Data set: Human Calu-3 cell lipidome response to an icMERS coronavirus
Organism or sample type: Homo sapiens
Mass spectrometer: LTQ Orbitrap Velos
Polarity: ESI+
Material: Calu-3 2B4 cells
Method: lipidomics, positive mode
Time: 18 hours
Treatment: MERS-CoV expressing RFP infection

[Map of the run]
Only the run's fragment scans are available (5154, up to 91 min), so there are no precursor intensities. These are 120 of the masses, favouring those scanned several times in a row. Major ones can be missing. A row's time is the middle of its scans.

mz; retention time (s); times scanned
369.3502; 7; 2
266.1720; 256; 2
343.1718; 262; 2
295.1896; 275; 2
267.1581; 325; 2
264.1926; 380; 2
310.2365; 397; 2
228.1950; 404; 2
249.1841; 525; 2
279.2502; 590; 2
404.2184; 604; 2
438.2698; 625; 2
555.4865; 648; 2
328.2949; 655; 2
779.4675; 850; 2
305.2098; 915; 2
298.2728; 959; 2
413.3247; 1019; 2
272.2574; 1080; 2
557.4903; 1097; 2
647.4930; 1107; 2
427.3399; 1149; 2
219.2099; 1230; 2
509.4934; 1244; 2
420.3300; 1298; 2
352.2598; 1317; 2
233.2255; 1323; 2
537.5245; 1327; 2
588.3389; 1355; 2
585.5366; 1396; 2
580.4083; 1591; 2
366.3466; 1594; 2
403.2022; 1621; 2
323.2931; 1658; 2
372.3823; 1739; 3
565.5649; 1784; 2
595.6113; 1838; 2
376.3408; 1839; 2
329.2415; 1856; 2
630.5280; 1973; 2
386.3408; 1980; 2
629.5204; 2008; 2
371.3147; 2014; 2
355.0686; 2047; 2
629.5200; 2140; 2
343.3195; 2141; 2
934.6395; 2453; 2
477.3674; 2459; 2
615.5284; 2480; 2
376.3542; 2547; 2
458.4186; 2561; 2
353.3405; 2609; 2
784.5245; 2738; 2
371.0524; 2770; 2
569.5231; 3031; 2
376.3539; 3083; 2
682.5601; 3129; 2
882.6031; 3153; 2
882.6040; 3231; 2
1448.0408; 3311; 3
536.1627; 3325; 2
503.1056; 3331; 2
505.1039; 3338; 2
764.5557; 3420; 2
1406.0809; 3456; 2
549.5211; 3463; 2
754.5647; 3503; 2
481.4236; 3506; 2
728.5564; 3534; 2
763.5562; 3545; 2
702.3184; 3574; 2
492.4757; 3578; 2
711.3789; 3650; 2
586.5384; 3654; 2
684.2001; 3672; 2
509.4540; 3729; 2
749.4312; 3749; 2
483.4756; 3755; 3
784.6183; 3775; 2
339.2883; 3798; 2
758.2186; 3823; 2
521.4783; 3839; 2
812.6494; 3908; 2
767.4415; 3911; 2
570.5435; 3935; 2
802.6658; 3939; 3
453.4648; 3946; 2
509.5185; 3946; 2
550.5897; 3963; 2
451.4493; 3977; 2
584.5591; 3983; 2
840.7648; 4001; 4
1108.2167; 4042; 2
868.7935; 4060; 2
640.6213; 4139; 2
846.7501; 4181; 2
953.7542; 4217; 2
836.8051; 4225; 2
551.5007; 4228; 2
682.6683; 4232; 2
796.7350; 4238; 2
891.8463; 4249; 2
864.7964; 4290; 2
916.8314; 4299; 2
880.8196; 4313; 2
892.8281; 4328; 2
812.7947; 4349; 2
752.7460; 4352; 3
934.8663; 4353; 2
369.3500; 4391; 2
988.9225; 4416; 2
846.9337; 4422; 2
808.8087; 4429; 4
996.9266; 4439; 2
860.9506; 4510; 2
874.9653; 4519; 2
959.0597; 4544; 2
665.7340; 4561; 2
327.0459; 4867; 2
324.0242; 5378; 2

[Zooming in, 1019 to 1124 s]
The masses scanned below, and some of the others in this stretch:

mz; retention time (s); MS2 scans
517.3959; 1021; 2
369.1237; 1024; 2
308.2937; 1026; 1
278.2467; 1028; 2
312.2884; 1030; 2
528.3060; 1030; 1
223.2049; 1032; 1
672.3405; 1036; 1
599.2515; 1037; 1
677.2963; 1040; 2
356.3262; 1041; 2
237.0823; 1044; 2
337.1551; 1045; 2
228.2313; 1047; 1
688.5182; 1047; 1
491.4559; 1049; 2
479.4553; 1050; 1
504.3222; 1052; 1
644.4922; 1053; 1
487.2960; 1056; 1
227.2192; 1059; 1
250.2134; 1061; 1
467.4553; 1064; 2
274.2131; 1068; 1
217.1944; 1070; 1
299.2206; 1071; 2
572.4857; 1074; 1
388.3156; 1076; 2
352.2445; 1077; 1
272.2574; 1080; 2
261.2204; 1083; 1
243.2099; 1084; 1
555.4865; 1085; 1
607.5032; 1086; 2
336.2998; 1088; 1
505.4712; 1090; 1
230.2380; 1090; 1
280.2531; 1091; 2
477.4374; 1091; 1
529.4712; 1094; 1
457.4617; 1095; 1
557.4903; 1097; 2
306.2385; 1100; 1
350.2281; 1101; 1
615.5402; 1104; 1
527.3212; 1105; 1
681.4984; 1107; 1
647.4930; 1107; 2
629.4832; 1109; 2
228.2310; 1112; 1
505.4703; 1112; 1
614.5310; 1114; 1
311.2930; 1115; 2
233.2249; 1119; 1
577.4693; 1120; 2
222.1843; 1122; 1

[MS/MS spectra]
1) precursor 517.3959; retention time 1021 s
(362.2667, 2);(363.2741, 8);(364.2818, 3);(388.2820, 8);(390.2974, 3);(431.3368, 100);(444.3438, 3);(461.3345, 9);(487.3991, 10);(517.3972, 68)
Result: Formula candidates: C29H54N2NaO4+ 0.18.

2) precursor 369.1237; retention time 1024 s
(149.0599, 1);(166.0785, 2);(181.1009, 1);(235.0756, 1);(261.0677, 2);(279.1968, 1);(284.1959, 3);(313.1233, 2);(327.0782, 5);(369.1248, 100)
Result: Losses from the precursor: C3H6 to 327.0782. Ion formula C21H22O4P+; adduct and structure open. A better scan would help confirm this.

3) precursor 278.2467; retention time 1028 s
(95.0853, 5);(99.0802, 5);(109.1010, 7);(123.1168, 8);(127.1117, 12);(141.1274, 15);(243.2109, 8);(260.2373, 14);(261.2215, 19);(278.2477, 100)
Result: Losses from the precursor: NH3 to 261.2215, H2O to 260.2373, H2O + NH3 to 243.2109. A weak lead: FA 18:3 amide, C18H31NO, [M+H]+.

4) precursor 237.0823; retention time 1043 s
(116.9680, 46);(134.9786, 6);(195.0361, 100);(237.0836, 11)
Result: Reads as inorganic or metal-containing ion.

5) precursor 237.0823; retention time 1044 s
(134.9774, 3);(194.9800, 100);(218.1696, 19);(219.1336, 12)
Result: Reads as inorganic or metal-containing ion. A better scan would help confirm this.

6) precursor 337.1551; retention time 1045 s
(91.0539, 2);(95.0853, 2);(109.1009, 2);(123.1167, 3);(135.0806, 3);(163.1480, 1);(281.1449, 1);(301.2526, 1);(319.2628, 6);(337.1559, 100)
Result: Fragments with one fitting formula: 135.0806 C9H11O+, 123.1167 C9H15+, 109.1009 C8H13+, 95.0853 C7H11+, 91.0539 C7H7+. Possible markers: 91.0539 (benzyl or tropylium).

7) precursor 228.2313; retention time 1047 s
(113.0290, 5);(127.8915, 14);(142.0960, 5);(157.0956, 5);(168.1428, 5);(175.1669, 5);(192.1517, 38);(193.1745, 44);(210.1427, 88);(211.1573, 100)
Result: Best ion formula, uncertain: C14H30NO+. Much of the strong signal is not assigned to this ion.

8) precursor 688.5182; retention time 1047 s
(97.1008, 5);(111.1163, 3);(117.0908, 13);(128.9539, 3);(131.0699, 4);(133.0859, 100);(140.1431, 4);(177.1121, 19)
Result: [M+NH4]+ of C34H70O12; a weak lead is CCCCCCCCCCCCOCCOCCOCCOCCOCCOCCOCCOCCOCCOCCOCCO or something close to it. Likely class: Organooxygen compounds.

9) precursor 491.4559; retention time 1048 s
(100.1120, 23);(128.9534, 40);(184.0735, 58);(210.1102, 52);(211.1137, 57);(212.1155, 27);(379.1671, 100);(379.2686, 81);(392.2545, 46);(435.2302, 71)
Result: Fragments with one fitting formula: 100.1120 C6H14N+.

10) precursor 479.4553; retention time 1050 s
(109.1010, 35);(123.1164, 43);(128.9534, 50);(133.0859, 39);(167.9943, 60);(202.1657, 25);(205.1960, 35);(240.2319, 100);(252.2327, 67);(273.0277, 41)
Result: The ion at 240.2319 would be the monomer if this is a proton-bound dimer. Fragments with one fitting formula: 133.0859 C6H13O3+, 123.1164 C9H15+, 109.1010 C8H13+. Possible markers: 133.0859 (polyethylene glycol unit).

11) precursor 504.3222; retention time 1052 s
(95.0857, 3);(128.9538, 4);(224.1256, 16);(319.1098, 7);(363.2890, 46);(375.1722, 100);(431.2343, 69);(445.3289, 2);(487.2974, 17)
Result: Losses from the precursor: NH3 to 487.2974. [M+NH4]+ of C29H43O4P; best candidate, uncertain: CC(C)(C)c1cc2c(c(C(C)(C)C)c1)OP(=O)(O)Oc1c(cc(C(C)(C)C)cc1C(C)(C)C)C2. A better scan would help confirm this.
Ranked candidates for C29H43O4P [M+NH4]+: CC(C)(C)c1cc2c(c(C(C)(C)C)c1)OP(=O)(O)Oc1c(cc(C(C)(C)C)cc1C(C)(C)C)C2 0.57 | not listed 0.43

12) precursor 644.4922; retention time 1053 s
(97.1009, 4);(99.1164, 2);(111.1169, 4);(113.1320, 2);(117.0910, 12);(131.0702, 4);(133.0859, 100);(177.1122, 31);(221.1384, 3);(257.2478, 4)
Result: [M+NH4]+ of C32H66O11; a weak lead is CCCCCCCCCCCCOCCOCCOCCOCCOCCOCCOCCOCCOCCOCCO or something close to it.

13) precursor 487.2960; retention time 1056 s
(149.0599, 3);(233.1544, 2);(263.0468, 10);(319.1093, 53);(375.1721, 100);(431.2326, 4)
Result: [M+H]+ of C29H43O4P; best candidate, uncertain: CC(C)(C)c1cc2c(c(C(C)(C)C)c1)OP(=O)(O)Oc1c(cc(C(C)(C)C)cc1C(C)(C)C)C2. Likely class: Organic phosphoric acids and derivatives.
Ranked candidates for C29H43O4P [M+H]+: CC(C)(C)c1cc2c(c(C(C)(C)C)c1)OP(=O)(O)Oc1c(cc(C(C)(C)C)cc1C(C)(C)C)C2 0.54 | CC(C)(C)c1ccc2c(C(C)(C)C)c1Cc1c(C(C)(C)C)ccc(c1C(C)(C)C)OP(=O)(O)O2 0.04 | COP1(=O)Oc2c(cc(C(C)(C)C)cc2C(C)(C)C)-c2cc(C(C)(C)C)cc(C(C)(C)C)c2O1 0.04 | CC(C)(C)c1cc2c(c(C(C)(C)C)c1)Cc1c(cc(C(C)(C)C)cc1C(C)(C)C)OP(=O)(O)O2 0.04 | not listed 0.34

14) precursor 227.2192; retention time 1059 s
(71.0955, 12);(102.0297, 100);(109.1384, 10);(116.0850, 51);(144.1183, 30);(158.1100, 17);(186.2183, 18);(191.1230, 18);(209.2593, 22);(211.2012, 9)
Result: Best ion formula, uncertain: C14H28NO+. The selected precursor is its M+1 isotope peak.

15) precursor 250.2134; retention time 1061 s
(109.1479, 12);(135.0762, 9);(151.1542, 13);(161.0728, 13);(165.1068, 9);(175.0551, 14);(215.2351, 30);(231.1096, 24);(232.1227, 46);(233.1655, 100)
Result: Best ion formula, uncertain: C14H29NNaO+. This ion alone may not settle the call. Much of the strong signal is not assigned to this ion.

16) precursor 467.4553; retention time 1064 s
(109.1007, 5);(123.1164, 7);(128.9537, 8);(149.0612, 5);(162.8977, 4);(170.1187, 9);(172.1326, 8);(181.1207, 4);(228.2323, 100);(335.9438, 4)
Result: Best ion formula, uncertain: C29H59N2O2+.
Ranked candidates for C29H58N2O2 [M+H]+: N-[(tetradecanoylamino)methyl]tetradecanamide, CCCCCCCCCCCCCC(=O)NCNC(=O)CCCCCCCCCCCCC 0.24 | not listed 0.76

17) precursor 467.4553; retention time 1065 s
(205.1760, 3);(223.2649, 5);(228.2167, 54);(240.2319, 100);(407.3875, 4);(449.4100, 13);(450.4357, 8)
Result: Best ion formula, uncertain: C29H59N2O2+.

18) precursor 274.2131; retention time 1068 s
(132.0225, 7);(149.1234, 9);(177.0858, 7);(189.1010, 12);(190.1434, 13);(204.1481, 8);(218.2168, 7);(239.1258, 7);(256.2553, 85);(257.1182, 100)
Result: Ion formula C16H29NNaO+; adduct and structure open. This ion alone may not settle the call. Much of the strong signal is not assigned to this ion.

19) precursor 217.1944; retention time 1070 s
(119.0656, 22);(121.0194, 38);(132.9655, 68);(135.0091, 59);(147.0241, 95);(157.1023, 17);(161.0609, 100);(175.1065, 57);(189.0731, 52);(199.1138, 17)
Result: Ion formula C16H25+; adduct and structure open. A better scan would help confirm this. Much of the strong signal is not assigned to this ion.

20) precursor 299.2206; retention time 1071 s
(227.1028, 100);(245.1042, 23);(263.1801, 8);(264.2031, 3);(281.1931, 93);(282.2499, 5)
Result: Ion formula C17H31O4+; adduct and structure open. A better scan would help confirm this. Much of the strong signal is not assigned to this ion.

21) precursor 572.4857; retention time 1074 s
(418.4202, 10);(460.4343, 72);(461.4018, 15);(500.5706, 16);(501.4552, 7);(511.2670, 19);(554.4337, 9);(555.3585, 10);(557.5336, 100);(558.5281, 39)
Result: Best ion formula, uncertain: C33H66NO6+. Much of the strong signal is not assigned to this ion.

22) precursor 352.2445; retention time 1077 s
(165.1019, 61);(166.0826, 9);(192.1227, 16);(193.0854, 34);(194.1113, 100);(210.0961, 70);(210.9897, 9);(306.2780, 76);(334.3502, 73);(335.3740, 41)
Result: Best ion formula, uncertain: C18H35NNaO4+. A better scan would help confirm this. Much of the strong signal is not assigned to this ion.

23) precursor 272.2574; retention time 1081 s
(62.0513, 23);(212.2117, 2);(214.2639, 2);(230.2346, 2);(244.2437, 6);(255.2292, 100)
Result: Ion formula C16H34NO2+; adduct and structure open.

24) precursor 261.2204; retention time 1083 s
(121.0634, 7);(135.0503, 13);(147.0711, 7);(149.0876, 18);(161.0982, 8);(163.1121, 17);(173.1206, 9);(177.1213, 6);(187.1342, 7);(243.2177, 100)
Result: Ion formula C18H29O+; adduct and structure open. A better scan would help confirm this. Much of the strong signal is not assigned to this ion.

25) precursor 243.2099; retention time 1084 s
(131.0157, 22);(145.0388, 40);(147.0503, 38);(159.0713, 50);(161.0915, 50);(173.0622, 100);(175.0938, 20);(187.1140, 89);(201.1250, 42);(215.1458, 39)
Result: Best ion formula, uncertain: C18H27+. This ion alone may not settle the call. Much of the strong signal is not assigned to this ion.

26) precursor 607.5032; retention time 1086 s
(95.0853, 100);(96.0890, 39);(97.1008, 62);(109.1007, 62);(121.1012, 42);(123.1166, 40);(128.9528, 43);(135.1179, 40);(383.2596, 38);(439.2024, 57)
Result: Fragments with one fitting formula: 123.1166 C9H15+, 121.1012 C9H13+, 109.1007 C8H13+, 97.1008 C7H13+, 95.0853 C7H11+. Formula candidates: C36H67N2O5+ 0.10; C41H67O3+ 0.08.

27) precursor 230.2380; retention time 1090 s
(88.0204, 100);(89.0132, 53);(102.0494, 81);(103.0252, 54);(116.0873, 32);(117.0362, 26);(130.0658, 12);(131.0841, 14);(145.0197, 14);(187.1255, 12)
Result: Unassigned.

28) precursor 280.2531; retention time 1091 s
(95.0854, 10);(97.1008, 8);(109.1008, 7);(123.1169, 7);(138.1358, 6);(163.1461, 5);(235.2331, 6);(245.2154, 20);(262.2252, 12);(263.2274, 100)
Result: Losses from the precursor: NH3 to 263.2274.

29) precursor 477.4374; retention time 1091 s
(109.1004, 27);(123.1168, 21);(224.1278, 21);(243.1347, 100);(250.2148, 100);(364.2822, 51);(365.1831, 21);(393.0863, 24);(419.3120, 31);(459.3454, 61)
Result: Best ion formula, uncertain: C28H58N2NaO2+. This ion alone may not settle the call.

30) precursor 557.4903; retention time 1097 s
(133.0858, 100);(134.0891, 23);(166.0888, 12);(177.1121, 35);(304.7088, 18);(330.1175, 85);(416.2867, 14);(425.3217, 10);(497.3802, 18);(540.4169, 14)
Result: Fragments with one fitting formula: 133.0858 C6H13O3+. Possible markers: 133.0858 (polyethylene glycol unit).

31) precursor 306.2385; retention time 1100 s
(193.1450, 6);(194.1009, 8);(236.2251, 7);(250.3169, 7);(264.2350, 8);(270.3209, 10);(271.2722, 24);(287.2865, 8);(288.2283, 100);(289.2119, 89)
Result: Losses from the precursor: H2O to 288.2283. Formula candidates: C14H32N3O4+ 0.48.

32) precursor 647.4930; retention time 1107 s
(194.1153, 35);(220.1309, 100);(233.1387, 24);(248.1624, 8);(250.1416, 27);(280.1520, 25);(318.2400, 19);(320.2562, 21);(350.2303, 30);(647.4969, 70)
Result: Likely formula C36H68N2O6 ([M+Na]+, ion C36H68N2NaO6+).

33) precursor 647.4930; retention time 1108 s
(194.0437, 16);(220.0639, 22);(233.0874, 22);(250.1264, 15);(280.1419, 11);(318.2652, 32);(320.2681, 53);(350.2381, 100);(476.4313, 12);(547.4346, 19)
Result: Best ion formula, uncertain: C36H68N2NaO6+. A better scan would help confirm this.

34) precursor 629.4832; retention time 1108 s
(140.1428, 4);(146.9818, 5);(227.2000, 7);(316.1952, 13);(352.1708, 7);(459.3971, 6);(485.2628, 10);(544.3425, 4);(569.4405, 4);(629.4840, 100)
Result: Best ion formula, uncertain: C36H66N2NaO5+. This ion alone may not settle the call.

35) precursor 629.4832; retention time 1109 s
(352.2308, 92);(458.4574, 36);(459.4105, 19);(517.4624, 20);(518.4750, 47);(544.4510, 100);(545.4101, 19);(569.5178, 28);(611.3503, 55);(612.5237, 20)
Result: Best ion formula, uncertain: C36H66N2NaO5+. This ion alone may not settle the call.

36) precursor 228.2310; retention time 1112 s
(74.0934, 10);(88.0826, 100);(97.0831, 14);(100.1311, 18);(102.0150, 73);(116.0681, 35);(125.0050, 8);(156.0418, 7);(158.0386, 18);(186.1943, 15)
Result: Best ion formula, uncertain: C14H30NO+. A better scan would help confirm this. Much of the strong signal is not assigned to this ion.

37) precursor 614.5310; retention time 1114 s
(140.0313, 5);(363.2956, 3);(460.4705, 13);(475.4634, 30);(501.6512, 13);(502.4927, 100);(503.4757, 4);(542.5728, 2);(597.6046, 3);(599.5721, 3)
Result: Reads as inorganic or metal-containing ion. A better scan would help confirm this.

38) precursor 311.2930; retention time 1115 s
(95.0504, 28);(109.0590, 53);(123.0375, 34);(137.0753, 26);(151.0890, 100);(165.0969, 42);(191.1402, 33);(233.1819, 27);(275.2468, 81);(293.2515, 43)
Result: Best ion formula, uncertain: C20H39O2+. Much of the strong signal is not assigned to this ion.

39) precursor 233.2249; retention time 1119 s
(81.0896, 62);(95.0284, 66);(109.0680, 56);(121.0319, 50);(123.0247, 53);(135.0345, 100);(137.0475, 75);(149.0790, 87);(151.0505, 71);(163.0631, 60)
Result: Best ion formula, uncertain: C17H29+. A better scan would help confirm this. Much of the strong signal is not assigned to this ion.

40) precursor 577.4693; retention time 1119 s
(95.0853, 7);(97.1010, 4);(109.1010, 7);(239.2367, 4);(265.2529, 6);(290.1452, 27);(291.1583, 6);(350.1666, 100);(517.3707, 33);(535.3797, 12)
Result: Best ion formula, uncertain: C36H62N2NaO2+. This ion alone may not settle the call. Much of the strong signal is not assigned to this ion.

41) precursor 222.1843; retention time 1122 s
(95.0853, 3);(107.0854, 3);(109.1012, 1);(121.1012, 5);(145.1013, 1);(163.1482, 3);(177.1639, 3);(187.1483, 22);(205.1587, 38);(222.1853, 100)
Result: Ion formula C14H24NO+; adduct and structure open.

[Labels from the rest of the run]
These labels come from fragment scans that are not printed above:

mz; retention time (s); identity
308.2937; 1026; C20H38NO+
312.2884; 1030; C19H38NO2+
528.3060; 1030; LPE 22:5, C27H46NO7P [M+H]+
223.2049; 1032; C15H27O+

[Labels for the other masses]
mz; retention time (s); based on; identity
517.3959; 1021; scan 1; no label
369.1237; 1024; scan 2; probably C21H22O4P+
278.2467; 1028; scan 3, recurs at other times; tentatively FA 18:3 amide, C18H31NO [M+H]+ (perhaps background, or a peak's tail)
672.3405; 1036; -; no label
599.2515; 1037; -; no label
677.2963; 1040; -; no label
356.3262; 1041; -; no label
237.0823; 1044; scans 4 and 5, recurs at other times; probably an inorganic or metal-containing ion (perhaps background, or a peak's tail)
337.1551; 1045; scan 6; no label
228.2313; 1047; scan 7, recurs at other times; tentatively C14H30NO+ (the spectrum may be mixed) (perhaps background, or a peak's tail)
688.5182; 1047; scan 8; tentatively CCCCCCCCCCCCOCCOCCOCCOCCOCCOCCOCCOCCOCCOCCOCCO or an isomer, C34H70O12 [M+NH4]+, usually a lab contaminant
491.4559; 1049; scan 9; no label
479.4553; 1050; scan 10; no label
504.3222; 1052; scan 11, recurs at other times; tentatively CC(C)(C)c1cc2c(c(C(C)(C)C)c1)OP(=O)(O)Oc1c(cc(C(C)(C)C)cc1C(C)(C)C)C2, C29H43O4P [M+NH4]+, usually a lab contaminant (perhaps background, or a peak's tail)
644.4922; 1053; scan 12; tentatively CCCCCCCCCCCCOCCOCCOCCOCCOCCOCCOCCOCCOCCOCCO or an isomer, C32H66O11 [M+NH4]+, usually a lab contaminant
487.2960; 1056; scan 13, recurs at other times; tentatively CC(C)(C)c1cc2c(c(C(C)(C)C)c1)OP(=O)(O)Oc1c(cc(C(C)(C)C)cc1C(C)(C)C)C2, C29H43O4P [M+H]+, usually a lab contaminant (perhaps background, or a peak's tail)
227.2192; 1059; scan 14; perhaps an isotope peak of C14H28NO+
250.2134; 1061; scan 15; tentatively C14H29NNaO+ (the spectrum may be mixed)
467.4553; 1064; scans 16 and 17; tentatively C29H59N2O2+
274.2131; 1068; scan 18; probably C16H29NNaO+ (the spectrum may be mixed)
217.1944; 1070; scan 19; probably C16H25+ (the spectrum may be mixed)
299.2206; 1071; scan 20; probably C17H31O4+ (the spectrum may be mixed)
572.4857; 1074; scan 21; tentatively C33H66NO6+ (the spectrum may be mixed)
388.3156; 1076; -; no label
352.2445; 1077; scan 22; tentatively C18H35NNaO4+ (the spectrum may be mixed)
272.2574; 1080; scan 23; probably C16H34NO2+
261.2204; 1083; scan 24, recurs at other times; probably C18H29O+ (the spectrum may be mixed) (perhaps background, or a peak's tail)
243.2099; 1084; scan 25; tentatively C18H27+ (the spectrum may be mixed)
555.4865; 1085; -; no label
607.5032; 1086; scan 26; no label
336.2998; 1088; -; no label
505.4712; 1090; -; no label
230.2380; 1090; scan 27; no label
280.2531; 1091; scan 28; no label
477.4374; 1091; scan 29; tentatively C28H58N2NaO2+
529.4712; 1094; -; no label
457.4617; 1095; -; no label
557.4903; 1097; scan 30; no label
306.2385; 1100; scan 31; no label
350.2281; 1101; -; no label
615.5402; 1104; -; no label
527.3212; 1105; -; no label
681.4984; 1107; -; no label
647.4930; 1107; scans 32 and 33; probably C36H68N2O6 [M+Na]+
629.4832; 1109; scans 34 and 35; tentatively C36H66N2NaO5+
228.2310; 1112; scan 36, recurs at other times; tentatively C14H30NO+ (the spectrum may be mixed) (perhaps background, or a peak's tail)
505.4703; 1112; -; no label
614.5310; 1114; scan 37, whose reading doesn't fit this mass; no label
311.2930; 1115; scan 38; tentatively C20H39O2+ (the spectrum may be mixed)
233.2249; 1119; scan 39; tentatively C17H29+ (the spectrum may be mixed)
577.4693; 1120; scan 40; tentatively C36H62N2NaO2+ (the spectrum may be mixed)
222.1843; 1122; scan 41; C14H24NO+